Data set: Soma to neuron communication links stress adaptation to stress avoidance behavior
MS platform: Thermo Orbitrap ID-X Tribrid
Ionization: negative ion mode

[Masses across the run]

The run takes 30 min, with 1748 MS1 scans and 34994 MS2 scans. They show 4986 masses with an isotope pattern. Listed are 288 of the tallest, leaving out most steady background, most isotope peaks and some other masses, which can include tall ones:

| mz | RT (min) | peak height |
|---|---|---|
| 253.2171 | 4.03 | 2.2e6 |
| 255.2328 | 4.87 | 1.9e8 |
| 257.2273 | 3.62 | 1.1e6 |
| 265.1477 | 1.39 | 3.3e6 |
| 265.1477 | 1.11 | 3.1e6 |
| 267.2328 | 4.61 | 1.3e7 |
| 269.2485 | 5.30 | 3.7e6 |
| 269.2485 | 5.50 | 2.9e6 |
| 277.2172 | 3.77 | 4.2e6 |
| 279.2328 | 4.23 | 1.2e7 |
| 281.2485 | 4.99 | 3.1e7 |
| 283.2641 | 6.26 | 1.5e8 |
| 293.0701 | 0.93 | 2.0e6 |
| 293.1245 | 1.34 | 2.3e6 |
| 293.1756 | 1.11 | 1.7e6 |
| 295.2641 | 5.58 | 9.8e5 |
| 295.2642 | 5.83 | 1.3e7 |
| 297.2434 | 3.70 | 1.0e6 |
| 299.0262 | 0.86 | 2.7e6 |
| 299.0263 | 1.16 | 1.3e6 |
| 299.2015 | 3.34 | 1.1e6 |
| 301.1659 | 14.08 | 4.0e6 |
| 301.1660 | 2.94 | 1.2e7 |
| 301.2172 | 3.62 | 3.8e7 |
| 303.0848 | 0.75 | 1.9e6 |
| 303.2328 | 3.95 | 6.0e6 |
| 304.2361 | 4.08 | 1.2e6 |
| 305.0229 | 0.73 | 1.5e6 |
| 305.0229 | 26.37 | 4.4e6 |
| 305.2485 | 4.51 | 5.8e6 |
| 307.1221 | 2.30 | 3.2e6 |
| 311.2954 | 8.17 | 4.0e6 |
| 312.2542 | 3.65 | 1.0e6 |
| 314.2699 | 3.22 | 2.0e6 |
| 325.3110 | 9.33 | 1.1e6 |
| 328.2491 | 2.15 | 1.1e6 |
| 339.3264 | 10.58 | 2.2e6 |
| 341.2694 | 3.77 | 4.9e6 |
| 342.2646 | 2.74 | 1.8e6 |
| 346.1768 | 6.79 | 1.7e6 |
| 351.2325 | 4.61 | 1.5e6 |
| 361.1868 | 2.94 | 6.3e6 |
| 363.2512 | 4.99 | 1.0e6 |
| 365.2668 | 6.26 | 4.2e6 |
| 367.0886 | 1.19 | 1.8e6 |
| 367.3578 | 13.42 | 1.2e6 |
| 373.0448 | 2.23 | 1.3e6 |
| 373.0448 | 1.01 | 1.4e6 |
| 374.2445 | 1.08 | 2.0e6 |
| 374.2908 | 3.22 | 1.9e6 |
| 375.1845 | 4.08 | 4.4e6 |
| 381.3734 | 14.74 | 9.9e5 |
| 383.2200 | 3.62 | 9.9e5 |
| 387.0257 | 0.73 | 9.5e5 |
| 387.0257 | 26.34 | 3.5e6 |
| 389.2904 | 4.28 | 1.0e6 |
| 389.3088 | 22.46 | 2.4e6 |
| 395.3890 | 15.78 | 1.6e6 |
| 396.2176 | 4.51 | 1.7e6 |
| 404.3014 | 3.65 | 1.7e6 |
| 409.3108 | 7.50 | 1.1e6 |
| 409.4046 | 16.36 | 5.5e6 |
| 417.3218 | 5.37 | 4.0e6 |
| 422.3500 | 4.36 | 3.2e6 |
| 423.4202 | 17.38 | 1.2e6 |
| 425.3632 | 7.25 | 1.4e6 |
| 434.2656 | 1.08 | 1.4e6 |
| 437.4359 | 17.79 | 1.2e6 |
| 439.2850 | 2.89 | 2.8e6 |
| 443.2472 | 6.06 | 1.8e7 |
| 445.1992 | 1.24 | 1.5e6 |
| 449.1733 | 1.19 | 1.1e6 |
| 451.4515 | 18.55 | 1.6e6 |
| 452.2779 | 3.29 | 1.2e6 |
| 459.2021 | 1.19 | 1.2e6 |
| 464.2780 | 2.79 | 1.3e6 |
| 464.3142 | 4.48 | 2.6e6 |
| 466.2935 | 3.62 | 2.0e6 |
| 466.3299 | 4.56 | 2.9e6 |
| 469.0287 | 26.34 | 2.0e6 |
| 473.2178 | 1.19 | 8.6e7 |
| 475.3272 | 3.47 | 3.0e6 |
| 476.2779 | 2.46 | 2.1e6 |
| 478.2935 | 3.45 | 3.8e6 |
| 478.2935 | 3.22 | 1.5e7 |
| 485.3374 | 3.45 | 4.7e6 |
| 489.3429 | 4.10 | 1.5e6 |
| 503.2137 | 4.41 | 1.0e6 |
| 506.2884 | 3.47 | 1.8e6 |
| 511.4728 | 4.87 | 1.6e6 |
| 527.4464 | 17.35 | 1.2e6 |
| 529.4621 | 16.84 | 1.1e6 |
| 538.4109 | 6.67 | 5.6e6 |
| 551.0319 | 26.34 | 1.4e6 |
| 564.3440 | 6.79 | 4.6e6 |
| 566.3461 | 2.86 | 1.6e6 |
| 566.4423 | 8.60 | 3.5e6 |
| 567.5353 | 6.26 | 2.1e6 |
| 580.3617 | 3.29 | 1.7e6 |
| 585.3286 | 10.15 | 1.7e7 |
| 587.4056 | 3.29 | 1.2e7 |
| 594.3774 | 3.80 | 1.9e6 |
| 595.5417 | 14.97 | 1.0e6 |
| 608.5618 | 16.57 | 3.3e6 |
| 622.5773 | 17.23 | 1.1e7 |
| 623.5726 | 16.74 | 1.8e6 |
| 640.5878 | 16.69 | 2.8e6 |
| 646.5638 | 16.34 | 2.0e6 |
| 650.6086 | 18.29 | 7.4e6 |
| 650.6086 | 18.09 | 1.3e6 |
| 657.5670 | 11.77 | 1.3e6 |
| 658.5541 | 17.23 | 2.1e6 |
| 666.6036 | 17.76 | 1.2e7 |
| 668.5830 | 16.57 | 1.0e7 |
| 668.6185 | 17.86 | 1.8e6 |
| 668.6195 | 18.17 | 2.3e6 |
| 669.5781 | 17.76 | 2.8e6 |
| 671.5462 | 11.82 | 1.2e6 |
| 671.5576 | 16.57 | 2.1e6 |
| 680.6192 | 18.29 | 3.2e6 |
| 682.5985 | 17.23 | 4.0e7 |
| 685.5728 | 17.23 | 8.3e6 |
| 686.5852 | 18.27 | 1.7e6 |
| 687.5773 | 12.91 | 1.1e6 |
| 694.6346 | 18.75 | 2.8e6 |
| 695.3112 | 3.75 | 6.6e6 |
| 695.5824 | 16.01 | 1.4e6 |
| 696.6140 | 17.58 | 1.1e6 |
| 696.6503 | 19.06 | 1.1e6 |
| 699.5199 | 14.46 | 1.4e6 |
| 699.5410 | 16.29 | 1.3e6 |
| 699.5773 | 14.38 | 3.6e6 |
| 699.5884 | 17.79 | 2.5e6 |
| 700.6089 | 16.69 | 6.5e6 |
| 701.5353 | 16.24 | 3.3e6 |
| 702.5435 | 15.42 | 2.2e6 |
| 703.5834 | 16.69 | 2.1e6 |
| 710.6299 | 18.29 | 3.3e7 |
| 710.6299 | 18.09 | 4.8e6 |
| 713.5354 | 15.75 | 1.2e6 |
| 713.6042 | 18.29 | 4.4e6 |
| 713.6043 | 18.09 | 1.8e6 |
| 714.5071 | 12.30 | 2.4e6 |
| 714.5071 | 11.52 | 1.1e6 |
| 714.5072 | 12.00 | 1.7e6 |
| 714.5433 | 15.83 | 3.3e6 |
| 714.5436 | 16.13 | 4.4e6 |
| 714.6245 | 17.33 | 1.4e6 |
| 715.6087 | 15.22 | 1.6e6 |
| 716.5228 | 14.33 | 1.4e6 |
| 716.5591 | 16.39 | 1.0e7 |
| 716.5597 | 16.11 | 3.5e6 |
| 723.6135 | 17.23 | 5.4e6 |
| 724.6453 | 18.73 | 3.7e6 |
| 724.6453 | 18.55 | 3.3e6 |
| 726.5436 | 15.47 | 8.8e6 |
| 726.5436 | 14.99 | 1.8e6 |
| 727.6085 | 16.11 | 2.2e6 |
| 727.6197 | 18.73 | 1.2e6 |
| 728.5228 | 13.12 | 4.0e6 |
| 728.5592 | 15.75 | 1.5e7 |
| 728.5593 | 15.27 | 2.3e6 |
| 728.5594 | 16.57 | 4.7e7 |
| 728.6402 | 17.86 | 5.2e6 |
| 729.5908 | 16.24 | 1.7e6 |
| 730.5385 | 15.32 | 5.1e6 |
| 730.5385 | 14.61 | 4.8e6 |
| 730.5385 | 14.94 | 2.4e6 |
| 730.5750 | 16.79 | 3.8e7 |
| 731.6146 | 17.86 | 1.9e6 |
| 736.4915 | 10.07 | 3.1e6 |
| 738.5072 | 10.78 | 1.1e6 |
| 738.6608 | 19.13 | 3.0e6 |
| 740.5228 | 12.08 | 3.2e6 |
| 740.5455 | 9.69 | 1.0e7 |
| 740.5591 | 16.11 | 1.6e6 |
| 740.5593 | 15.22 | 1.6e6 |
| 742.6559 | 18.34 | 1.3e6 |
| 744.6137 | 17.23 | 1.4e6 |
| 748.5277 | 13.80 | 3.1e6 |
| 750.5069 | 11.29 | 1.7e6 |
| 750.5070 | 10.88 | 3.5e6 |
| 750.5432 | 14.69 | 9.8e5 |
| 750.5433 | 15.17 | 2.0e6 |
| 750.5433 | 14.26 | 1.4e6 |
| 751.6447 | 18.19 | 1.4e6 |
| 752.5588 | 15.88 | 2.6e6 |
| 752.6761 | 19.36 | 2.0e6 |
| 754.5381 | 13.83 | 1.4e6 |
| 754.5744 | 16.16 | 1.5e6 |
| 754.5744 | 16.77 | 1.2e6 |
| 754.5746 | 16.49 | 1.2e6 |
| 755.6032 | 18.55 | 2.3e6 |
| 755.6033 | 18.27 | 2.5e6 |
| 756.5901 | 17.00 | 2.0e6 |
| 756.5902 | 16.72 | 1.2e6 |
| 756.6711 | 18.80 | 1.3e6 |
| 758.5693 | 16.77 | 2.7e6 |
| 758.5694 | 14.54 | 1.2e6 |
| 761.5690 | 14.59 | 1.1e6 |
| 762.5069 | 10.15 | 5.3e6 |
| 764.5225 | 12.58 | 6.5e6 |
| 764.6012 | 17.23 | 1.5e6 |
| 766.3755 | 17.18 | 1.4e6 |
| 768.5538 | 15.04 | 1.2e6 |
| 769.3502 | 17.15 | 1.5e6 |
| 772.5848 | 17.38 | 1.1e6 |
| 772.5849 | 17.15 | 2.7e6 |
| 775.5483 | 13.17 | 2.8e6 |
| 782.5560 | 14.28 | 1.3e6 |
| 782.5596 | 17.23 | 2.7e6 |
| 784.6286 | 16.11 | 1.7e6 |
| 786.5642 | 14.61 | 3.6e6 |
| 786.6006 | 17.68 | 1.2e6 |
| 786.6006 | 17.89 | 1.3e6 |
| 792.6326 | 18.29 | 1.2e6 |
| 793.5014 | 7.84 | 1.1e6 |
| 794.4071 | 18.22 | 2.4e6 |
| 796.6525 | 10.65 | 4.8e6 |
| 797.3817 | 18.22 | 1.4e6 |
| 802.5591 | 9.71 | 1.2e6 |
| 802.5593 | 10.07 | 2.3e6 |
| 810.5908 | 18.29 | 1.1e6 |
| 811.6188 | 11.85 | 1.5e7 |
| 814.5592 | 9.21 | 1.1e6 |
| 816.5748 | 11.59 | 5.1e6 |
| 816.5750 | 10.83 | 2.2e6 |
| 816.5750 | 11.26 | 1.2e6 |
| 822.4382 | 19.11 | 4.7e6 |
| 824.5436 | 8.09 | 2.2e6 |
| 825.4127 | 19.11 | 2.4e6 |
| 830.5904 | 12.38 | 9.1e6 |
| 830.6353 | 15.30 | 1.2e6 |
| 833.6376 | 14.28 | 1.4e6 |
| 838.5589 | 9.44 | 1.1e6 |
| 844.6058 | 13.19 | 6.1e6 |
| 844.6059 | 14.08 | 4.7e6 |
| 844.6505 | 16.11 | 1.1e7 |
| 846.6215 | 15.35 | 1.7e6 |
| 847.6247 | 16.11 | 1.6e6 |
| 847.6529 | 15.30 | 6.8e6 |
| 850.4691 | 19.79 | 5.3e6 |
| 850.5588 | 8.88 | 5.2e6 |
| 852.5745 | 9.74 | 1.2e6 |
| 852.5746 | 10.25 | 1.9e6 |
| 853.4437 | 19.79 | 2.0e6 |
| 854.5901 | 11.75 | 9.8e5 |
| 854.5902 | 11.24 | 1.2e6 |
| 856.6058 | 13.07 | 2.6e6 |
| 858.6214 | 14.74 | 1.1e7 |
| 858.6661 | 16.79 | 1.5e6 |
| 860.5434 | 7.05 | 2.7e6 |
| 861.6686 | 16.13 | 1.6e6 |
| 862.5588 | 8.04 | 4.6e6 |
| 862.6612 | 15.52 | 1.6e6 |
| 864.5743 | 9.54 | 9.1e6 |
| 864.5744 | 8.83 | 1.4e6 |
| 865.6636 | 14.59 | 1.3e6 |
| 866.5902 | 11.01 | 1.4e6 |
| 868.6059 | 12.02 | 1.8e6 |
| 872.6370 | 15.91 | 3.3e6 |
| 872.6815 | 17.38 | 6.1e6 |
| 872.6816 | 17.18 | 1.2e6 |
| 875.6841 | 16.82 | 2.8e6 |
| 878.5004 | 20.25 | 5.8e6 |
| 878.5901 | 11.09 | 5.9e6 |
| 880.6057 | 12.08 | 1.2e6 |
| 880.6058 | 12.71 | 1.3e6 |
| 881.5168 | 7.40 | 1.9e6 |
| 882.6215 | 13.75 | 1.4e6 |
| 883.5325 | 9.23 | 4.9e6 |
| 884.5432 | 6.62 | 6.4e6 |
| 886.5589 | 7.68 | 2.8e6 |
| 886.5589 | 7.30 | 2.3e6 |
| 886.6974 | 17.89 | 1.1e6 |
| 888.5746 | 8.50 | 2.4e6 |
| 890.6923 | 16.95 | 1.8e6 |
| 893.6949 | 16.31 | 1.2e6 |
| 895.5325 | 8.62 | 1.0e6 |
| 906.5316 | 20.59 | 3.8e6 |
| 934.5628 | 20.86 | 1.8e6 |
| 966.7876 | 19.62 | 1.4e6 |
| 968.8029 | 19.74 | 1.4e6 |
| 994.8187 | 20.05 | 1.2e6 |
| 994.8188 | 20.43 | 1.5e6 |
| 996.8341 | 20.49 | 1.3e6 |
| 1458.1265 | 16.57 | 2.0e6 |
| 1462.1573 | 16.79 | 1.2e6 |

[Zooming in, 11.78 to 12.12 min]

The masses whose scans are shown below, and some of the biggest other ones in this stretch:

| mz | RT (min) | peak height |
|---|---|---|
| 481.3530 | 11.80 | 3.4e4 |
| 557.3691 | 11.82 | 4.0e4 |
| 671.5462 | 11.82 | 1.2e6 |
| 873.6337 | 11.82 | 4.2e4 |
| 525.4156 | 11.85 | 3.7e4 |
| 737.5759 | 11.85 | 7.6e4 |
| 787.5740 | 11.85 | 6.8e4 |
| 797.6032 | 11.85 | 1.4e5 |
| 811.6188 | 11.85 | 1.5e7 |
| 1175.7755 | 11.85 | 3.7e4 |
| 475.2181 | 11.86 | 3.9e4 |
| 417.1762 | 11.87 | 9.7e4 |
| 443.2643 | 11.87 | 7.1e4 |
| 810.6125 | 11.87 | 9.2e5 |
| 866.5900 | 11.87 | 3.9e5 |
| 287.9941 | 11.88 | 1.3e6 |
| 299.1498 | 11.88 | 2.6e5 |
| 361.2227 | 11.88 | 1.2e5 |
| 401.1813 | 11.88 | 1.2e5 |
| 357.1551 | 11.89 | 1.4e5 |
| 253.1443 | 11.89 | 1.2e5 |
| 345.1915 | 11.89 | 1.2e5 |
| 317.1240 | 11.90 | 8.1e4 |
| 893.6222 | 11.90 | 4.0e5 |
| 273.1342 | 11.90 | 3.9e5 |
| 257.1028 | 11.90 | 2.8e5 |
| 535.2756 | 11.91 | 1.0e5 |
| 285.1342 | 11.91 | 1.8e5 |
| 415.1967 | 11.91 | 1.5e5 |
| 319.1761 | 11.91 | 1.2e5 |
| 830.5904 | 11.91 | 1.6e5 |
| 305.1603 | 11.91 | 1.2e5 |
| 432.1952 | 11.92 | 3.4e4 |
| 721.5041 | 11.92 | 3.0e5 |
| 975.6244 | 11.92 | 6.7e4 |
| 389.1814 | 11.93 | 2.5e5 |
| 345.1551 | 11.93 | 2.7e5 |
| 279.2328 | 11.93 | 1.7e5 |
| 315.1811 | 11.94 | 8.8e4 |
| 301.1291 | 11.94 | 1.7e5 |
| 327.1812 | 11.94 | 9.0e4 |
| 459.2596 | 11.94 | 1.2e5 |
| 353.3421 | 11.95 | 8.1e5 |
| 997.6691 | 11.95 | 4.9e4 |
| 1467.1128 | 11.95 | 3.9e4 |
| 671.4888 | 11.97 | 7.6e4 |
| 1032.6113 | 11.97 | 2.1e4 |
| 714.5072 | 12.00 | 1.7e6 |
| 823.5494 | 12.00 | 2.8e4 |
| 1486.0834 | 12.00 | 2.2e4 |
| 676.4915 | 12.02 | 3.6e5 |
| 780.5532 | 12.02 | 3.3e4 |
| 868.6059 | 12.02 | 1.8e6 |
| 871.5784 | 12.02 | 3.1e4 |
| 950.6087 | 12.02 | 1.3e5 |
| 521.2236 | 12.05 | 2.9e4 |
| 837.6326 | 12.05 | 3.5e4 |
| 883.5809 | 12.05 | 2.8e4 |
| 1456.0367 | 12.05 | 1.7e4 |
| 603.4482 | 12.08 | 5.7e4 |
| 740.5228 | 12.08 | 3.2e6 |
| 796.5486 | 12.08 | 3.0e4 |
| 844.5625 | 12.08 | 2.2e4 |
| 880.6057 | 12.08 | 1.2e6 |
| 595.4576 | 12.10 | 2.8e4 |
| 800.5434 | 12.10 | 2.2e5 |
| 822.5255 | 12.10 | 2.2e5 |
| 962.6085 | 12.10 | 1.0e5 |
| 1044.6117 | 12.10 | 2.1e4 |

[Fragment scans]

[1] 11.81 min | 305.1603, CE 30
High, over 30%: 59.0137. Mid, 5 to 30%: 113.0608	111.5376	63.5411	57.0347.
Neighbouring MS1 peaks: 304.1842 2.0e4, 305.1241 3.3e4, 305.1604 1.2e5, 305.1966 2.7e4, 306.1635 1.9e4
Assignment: Tentative composition C14H25O7-.
Assigned peaks: 57.0347: C3H5O- | 59.0137: C2H3O2- | 113.0608: C6H9O2- (loss of C8H16O5)

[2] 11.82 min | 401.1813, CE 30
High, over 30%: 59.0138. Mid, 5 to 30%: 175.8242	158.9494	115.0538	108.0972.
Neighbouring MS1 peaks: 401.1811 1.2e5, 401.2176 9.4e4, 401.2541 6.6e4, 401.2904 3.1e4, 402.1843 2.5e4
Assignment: Tentative composition C19H29O9-. The spectrum may be mixed.
Assigned peaks: 59.0138: C2H3O2-

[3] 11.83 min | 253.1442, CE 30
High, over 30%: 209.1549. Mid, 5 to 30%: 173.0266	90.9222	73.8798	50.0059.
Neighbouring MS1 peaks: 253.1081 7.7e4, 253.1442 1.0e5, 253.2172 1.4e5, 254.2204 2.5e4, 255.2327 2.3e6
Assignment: Likely formula C14H22O4 ([M-H]-, ion C14H21O4-). The spectrum may be mixed.
Chance of each structure for C14H22O4 [M-H]-: C=C1C(=O)OC(CCCCCCCC)C1C(=O)O: 26% | other: 74%
Assigned peaks: 209.1549: C13H21O2- (loss of CO2)

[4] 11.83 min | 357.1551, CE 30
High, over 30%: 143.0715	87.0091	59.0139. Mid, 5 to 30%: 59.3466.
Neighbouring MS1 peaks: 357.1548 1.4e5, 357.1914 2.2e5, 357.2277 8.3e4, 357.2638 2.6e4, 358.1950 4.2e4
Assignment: Ion formula C17H25O8-; adduct and structure open. The spectrum may be mixed.
Assigned peaks: 59.0139: C2H3O2- | 87.0091: C3H3O3- | 143.0715: C7H11O3-

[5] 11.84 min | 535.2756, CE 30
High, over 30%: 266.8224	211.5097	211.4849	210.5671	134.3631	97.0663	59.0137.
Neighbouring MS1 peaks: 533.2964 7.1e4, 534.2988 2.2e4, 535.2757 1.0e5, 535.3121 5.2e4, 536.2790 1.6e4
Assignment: Ion formula C25H43O12-; adduct and structure open. This ion alone may not settle the call. Much of the strong signal is not assigned to this ion.

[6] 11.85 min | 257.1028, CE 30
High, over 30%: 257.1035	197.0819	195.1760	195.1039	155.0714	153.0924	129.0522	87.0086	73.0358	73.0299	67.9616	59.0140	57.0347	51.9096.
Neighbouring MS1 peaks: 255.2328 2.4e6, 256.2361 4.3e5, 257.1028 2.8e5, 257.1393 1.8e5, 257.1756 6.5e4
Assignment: Tentative composition C12H17O6-. The spectrum may be mixed.
Assigned peaks: 57.0347: C3H5O- | 59.0140: C2H3O2- (loss of C10H14O4) | 73.0299: C3H5O2- (loss of C9H12O4) | 87.0086: C3H3O3- (loss of C9H14O3) | 153.0924: C9H13O2- (loss of C3H4O4) | 155.0714: C8H11O3- (loss of C4H6O3) | 197.0819: C10H13O4- (loss of C2H4O2) | 257.1035: precursor

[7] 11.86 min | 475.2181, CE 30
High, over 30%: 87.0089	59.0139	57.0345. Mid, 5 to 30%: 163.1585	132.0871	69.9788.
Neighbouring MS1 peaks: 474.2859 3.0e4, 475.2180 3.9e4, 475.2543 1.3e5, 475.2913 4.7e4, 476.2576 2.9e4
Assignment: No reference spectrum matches. Formula: undetermined. The spectrum may be mixed.

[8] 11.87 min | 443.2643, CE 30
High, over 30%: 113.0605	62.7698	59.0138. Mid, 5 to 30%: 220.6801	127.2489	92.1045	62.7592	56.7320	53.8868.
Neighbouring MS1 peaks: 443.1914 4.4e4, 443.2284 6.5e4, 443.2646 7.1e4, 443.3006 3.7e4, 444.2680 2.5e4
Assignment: Tentative composition C23H39O8-. A better scan would help confirm this. Much of the strong signal is not assigned to this ion. The spectrum may be mixed.

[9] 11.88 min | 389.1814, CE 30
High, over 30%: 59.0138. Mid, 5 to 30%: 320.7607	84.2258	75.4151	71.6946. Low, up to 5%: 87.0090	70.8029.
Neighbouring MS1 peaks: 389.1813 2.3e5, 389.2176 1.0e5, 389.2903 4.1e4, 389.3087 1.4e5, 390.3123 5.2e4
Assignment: Ion formula C18H29O9-; adduct and structure open. The spectrum may be mixed.
Assigned peaks: 59.0138: C2H3O2- | 87.0090: C3H3O3-

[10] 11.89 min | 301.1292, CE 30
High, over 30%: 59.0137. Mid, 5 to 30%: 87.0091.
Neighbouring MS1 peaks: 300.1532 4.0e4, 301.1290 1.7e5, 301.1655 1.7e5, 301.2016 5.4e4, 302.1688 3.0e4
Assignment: Ion formula C14H21O7-; adduct and structure open.
Assigned peaks: 59.0137: C2H3O2- | 87.0091: C3H3O3-

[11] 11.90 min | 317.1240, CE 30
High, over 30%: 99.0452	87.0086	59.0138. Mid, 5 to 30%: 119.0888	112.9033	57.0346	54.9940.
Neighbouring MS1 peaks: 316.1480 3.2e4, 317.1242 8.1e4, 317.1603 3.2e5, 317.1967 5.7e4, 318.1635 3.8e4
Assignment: Ion formula C14H21O8-; adduct and structure open.
Assigned peaks: 57.0346: C3H5O- | 59.0138: C2H3O2- | 87.0086: C3H3O3- | 99.0452: C5H7O2-

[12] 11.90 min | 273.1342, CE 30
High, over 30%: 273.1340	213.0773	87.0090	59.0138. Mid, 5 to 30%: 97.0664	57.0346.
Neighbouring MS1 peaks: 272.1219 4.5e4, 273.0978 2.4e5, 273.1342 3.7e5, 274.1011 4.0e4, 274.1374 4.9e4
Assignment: Ion formula C13H21O6-; adduct and structure open.
Assigned peaks: 57.0346: C3H5O- | 59.0138: C2H3O2- | 87.0090: C3H3O3- (loss of C10H18O3) | 97.0664: C6H9O- (loss of C7H12O5) | 213.0773: C10H13O5- (loss of C3H8O) | 273.1340: precursor

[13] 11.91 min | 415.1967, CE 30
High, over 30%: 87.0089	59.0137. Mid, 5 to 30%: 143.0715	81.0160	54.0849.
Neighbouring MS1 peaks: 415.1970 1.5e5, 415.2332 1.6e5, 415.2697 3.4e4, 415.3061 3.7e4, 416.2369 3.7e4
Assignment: Tentative composition C20H31O9-. The spectrum may be mixed.
Assigned peaks: 59.0137: C2H3O2- | 87.0089: C3H3O3- | 143.0715: C7H11O3-

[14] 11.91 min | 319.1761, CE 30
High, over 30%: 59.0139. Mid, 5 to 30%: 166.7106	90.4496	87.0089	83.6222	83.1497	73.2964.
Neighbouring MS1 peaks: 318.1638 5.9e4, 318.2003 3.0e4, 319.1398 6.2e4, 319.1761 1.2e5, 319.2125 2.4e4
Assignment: Ion formula C15H27O7-; adduct and structure open. A better scan would help confirm this.
Assigned peaks: 59.0139: C2H3O2- | 87.0089: C3H3O3-

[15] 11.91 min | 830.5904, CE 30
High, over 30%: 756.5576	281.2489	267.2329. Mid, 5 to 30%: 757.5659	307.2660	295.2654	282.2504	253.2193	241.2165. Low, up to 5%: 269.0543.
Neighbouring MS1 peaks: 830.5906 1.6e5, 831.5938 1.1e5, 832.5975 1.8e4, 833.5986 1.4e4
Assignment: PC 17:1_18:1, C43H82NO8P, [M+CH3COO]-; phosphatidylcholine by its class-specific fragments.
Assigned peaks: 241.2165: C15H29O2- | 267.2329: C17H31O2- | 281.2489: C18H33O2-

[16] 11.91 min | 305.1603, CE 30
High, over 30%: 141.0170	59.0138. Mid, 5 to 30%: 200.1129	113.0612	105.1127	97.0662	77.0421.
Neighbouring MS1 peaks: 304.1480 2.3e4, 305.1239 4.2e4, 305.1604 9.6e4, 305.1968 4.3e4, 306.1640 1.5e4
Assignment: Ion formula C14H25O7-; adduct and structure open. A better scan would help confirm this.
Assigned peaks: 59.0138: C2H3O2- | 97.0662: C6H9O- | 113.0612: C6H9O2- (loss of C8H16O5)

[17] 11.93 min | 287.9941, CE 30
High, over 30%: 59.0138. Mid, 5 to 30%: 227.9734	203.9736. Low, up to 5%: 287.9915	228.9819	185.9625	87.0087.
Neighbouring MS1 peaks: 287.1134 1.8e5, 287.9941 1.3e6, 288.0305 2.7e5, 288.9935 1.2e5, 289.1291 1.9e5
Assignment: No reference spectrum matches. Tentative formulas, best first: C8H8N3O5P2-, score 0.68; C6H11NO8PS-, score 0.17. If right, neutral C8H9N3O5P2, [M-H]-. If C8H8N3O5P2-: fragment formulas: 227.9734 C6H4N3O3P2-, 203.9736 C4H4N3O3P2-, 59.0138 C2H3O2-. Neutral losses: C2H4O2 to 227.9734.

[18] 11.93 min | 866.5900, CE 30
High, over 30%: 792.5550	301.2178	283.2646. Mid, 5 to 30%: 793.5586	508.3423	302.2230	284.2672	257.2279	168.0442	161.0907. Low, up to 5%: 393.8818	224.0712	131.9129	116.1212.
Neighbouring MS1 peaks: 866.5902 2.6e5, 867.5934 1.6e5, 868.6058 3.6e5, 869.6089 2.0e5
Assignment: PC 18:0_20:5, C46H82NO8P, [M+CH3COO]-; phosphatidylcholine by its class-specific fragments. Chain lengths come from the fragments; sn-positions and double-bond positions are open.
Assigned peaks: 224.0712: C14H10NO2- | 257.2279: C19H29- | 283.2646: C18H35O2- | 301.2178: C20H29O2- | 508.3423: C25H51NO7P- | 792.5550: C45H79NO8P- (loss of C3H6O2)

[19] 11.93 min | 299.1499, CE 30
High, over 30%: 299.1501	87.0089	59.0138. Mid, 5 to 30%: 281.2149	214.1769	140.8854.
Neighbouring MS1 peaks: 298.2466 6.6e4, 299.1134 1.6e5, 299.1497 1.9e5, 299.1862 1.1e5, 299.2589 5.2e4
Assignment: Tentative composition C15H23O6-. The spectrum may be mixed.
Assigned peaks: 59.0138: C2H3O2- | 87.0089: C3H3O3- | 299.1501: precursor

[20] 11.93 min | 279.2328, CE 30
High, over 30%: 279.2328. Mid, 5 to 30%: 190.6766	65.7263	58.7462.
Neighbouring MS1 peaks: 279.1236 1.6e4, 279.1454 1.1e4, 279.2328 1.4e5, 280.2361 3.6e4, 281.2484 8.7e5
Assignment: Ion formula C18H31O2-; adduct and structure open. Possibly formed in the source.

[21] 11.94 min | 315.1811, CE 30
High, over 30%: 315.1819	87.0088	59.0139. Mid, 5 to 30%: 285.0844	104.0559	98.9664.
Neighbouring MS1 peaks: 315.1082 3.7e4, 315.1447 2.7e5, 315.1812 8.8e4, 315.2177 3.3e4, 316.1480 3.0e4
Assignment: Ion formula C16H27O6-; adduct and structure open.
Assigned peaks: 59.0139: C2H3O2- | 87.0088: C3H3O3- | 315.1819: precursor

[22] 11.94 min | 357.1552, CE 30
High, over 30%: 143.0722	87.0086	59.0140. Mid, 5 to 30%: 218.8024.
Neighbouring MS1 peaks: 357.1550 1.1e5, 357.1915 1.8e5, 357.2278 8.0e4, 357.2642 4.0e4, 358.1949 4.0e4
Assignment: Tentative composition C17H25O8-. The spectrum may be mixed.
Assigned peaks: 59.0140: C2H3O2- | 87.0086: C3H3O3- | 143.0722: C7H11O3-

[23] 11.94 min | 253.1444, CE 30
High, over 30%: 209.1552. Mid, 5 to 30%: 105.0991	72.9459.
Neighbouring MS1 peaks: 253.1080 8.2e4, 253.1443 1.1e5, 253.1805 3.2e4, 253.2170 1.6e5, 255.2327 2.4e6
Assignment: Likely formula C14H22O4 ([M-H]-, ion C14H21O4-). The spectrum may be mixed.
Chance of each structure for C14H22O4 [M-H]-: C=C1C(=O)OC(CCCCCCCC)C1C(=O)O: 26% | 4-methyl-2-octyl-5-oxo-2H-furan-3-carboxylic acid, CCCCCCCCC1OC(=O)C(C)=C1C(=O)O: 3% | other: 71%
Assigned peaks: 209.1552: C13H21O2- (loss of CO2)

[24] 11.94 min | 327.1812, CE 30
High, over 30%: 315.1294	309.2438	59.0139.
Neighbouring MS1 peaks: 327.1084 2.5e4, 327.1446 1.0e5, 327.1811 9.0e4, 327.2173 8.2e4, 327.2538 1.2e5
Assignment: Tentative composition C17H27O6-. The spectrum may be mixed.
Assigned peaks: 59.0139: C2H3O2-

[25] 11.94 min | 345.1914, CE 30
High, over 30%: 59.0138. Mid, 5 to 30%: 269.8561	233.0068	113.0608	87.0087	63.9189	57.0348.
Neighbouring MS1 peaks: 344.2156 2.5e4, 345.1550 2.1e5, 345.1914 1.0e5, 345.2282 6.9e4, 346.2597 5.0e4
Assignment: Ion formula C17H29O7-; adduct and structure open.
Assigned peaks: 57.0348: C3H5O- | 59.0138: C2H3O2- | 87.0087: C3H3O3- | 113.0608: C6H9O2-

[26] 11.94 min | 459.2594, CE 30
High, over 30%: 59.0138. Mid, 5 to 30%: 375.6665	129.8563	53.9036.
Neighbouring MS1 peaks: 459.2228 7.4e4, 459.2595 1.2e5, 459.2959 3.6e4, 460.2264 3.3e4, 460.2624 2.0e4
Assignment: Tentative composition C23H39O9-. A better scan would help confirm this. The spectrum may be mixed.
Assigned peaks: 59.0138: C2H3O2-

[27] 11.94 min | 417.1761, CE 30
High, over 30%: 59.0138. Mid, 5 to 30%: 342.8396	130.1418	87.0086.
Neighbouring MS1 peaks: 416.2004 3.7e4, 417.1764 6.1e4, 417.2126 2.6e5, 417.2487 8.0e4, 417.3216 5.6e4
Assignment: Ion formula C19H29O10-; adduct and structure open.
Assigned peaks: 59.0138: C2H3O2- | 87.0086: C3H3O3-

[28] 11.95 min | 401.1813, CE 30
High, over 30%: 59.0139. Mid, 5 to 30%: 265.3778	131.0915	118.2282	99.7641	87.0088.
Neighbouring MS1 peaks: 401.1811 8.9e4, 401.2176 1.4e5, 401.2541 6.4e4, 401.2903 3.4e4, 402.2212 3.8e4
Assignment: Ion formula C19H29O9-; adduct and structure open. The spectrum may be mixed.
Assigned peaks: 59.0139: C2H3O2- | 87.0088: C3H3O3-

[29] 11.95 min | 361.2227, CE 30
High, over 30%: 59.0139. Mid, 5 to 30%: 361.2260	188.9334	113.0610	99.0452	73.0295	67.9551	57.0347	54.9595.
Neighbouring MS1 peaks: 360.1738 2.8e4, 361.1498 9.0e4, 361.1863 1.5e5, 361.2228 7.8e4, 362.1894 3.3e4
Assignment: Ion formula C18H33O7-; adduct and structure open.
Assigned peaks: 57.0347: C3H5O- | 59.0139: C2H3O2- | 73.0295: C3H5O2- | 99.0452: C5H7O2- | 113.0610: C6H9O2- | 361.2260: precursor

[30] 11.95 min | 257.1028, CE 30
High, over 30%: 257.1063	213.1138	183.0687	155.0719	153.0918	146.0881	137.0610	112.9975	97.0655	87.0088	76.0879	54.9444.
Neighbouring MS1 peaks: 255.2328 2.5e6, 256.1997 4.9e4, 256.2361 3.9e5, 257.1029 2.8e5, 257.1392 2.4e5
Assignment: Ion formula C12H17O6-; adduct and structure open.
Assigned peaks: 87.0088: C3H3O3- (loss of C9H14O3) | 97.0655: C6H9O- (loss of C6H8O5) | 137.0610: C8H9O2- (loss of C4H8O4) | 153.0918: C9H13O2- (loss of C3H4O4) | 155.0719: C8H11O3- (loss of C4H6O3) | 213.1138: C11H17O4- (loss of CO2)

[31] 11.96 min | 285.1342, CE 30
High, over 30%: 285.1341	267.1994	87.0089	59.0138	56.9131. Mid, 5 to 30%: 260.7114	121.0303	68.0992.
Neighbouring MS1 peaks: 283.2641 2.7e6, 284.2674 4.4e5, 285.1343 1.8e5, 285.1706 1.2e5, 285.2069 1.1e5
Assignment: Tentative composition C14H21O6-. A better scan would help confirm this. The spectrum may be mixed.
Assigned peaks: 59.0138: C2H3O2- | 87.0089: C3H3O3- (loss of C11H18O3) | 121.0303: C7H5O2- (loss of C7H16O4) | 285.1341: precursor

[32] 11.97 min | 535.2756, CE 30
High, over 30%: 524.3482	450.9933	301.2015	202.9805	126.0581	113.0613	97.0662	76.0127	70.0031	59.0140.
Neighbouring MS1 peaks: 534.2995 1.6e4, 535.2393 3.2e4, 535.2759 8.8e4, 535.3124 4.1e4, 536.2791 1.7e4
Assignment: Tentative composition C25H43O12-. This ion alone may not settle the call. Much of the strong signal is not assigned to this ion.

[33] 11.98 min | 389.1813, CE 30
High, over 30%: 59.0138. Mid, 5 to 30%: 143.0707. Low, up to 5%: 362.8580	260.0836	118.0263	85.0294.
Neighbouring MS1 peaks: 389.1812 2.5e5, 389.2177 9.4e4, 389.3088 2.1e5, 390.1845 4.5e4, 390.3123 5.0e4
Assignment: Tentative composition C18H29O9-. The spectrum may be mixed.
Assigned peaks: 59.0138: C2H3O2- | 85.0294: C4H5O2- | 143.0707: C7H11O3-

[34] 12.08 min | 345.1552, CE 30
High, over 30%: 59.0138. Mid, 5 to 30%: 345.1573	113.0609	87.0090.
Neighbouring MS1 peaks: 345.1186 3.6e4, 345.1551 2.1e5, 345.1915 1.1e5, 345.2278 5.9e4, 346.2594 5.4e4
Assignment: Ion formula C16H25O8-; adduct and structure open.
Assigned peaks: 59.0138: C2H3O2- | 87.0090: C3H3O3- | 113.0609: C6H9O2- | 345.1573: precursor

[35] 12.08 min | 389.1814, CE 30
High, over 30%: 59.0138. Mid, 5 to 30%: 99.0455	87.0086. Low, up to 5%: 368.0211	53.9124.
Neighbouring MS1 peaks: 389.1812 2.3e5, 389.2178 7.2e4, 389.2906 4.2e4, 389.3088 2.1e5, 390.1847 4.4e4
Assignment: Ion formula C18H29O9-; adduct and structure open.
Assigned peaks: 59.0138: C2H3O2- | 87.0086: C3H3O3- | 99.0455: C5H7O2-

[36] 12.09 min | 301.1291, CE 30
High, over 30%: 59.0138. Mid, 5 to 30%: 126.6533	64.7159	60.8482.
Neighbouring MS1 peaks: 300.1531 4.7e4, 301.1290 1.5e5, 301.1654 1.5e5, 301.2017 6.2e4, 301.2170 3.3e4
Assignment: Tentative composition C14H21O7-. A better scan would help confirm this. The spectrum may be mixed.
Assigned peaks: 59.0138: C2H3O2-

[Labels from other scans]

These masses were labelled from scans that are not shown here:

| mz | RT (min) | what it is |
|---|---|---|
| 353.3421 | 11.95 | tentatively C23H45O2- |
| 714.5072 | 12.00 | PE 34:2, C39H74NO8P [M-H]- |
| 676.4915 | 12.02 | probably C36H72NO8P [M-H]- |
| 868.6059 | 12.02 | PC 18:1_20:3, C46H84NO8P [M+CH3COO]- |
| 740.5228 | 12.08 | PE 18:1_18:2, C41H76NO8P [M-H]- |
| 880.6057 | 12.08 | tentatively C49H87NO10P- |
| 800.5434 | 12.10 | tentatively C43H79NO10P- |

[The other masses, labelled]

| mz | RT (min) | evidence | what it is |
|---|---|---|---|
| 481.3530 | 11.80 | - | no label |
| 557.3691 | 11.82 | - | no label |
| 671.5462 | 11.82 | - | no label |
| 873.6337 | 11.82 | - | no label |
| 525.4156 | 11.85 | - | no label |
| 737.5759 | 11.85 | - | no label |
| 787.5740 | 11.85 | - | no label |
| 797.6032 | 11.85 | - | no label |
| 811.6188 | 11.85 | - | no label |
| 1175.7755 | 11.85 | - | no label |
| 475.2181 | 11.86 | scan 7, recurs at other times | no label (perhaps background, or a peak's tail) |
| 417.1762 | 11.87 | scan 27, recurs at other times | C19H29O10- (perhaps background, or a peak's tail) |
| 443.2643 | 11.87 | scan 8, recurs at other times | tentatively C23H39O8- (the spectrum may be mixed) (perhaps background, or a peak's tail) |
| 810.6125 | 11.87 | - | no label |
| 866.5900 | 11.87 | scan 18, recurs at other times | PC 18:0_20:5, C46H82NO8P [M+CH3COO]- (perhaps background, or a peak's tail) |
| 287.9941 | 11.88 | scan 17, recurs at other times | no label (perhaps background, or a peak's tail) |
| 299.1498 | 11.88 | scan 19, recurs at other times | tentatively C15H23O6- (the spectrum may be mixed) (perhaps background, or a peak's tail) |
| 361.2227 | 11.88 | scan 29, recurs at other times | C18H33O7- (perhaps background, or a peak's tail) |
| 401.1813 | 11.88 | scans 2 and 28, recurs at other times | tentatively C19H29O9- (the spectrum may be mixed) (perhaps background, or a peak's tail) |
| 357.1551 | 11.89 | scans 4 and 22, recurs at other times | C17H25O8- (the spectrum may be mixed) (perhaps background, or a peak's tail) |
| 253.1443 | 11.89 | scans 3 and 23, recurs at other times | probably C14H22O4 [M-H]- (the spectrum may be mixed) (perhaps background, or a peak's tail) |
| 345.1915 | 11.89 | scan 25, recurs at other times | C17H29O7- (perhaps background, or a peak's tail) |
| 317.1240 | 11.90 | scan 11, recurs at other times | C14H21O8- (perhaps background, or a peak's tail) |
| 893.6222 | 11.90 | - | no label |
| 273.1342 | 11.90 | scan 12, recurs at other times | C13H21O6- (perhaps background, or a peak's tail) |
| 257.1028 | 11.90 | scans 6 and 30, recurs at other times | tentatively C12H17O6- (the spectrum may be mixed) (perhaps background, or a peak's tail) |
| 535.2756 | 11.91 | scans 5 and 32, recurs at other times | probably C25H43O12- (the spectrum may be mixed) (perhaps background, or a peak's tail) |
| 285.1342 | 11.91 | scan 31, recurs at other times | tentatively C14H21O6- (the spectrum may be mixed) (perhaps background, or a peak's tail) |
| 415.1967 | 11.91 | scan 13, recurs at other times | tentatively C20H31O9- (the spectrum may be mixed) (perhaps background, or a peak's tail) |
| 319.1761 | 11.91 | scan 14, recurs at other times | probably C15H27O7- (perhaps background, or a peak's tail) |
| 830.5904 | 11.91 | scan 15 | PC 17:1_18:1, C43H82NO8P [M+CH3COO]- |
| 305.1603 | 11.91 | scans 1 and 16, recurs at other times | tentatively C14H25O7- (perhaps background, or a peak's tail) |
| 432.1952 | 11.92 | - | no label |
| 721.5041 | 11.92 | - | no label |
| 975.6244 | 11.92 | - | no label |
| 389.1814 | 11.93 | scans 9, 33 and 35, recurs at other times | C18H29O9- (the spectrum may be mixed) (perhaps background, or a peak's tail) |
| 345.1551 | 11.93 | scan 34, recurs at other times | C16H25O8- (perhaps background, or a peak's tail) |
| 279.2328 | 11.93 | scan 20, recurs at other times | probably C18H31O2- (perhaps background, or a peak's tail) |
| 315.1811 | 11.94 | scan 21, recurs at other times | C16H27O6- (perhaps background, or a peak's tail) |
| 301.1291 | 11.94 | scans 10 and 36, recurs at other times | C14H21O7- (perhaps background, or a peak's tail) |
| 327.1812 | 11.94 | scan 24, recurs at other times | tentatively C17H27O6- (the spectrum may be mixed) (perhaps background, or a peak's tail) |
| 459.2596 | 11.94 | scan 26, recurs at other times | tentatively C23H39O9- (the spectrum may be mixed) (perhaps background, or a peak's tail) |
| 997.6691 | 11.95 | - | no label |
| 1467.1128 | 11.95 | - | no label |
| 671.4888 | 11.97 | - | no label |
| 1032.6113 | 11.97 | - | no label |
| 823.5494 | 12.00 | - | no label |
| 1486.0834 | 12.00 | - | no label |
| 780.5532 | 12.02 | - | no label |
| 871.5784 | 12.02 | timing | probably [M+NO3]- of the molecule that gives 868.6059 (PC 18:1_20:3) |
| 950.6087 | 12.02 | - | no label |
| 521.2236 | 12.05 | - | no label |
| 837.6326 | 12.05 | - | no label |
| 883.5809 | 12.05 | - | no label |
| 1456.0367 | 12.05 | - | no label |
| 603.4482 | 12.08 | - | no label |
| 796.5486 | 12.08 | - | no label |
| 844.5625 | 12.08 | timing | probably [M+Cl]- of the molecule that gives 868.6059 (PC 18:1_20:3) |
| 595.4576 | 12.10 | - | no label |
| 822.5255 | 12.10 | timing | probably [M-H+CH3COONa]- of the molecule that gives 740.5228 (PE 18:1_18:2) |
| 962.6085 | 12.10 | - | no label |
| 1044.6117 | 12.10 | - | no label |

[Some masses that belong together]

- At 12.02 min, 3 masses probably come from one molecule, PC 18:1_20:3 (C46H84NO8P): 868.6059 [M+CH3COO]-, 844.5625 [M+Cl]- and 871.5784 [M+NO3]-.
- At 12.08 min, 2 masses probably come from one molecule, PE 18:1_18:2 (C41H76NO8P): 740.5228 [M-H]- and 822.5255 [M-H+CH3COONa]-.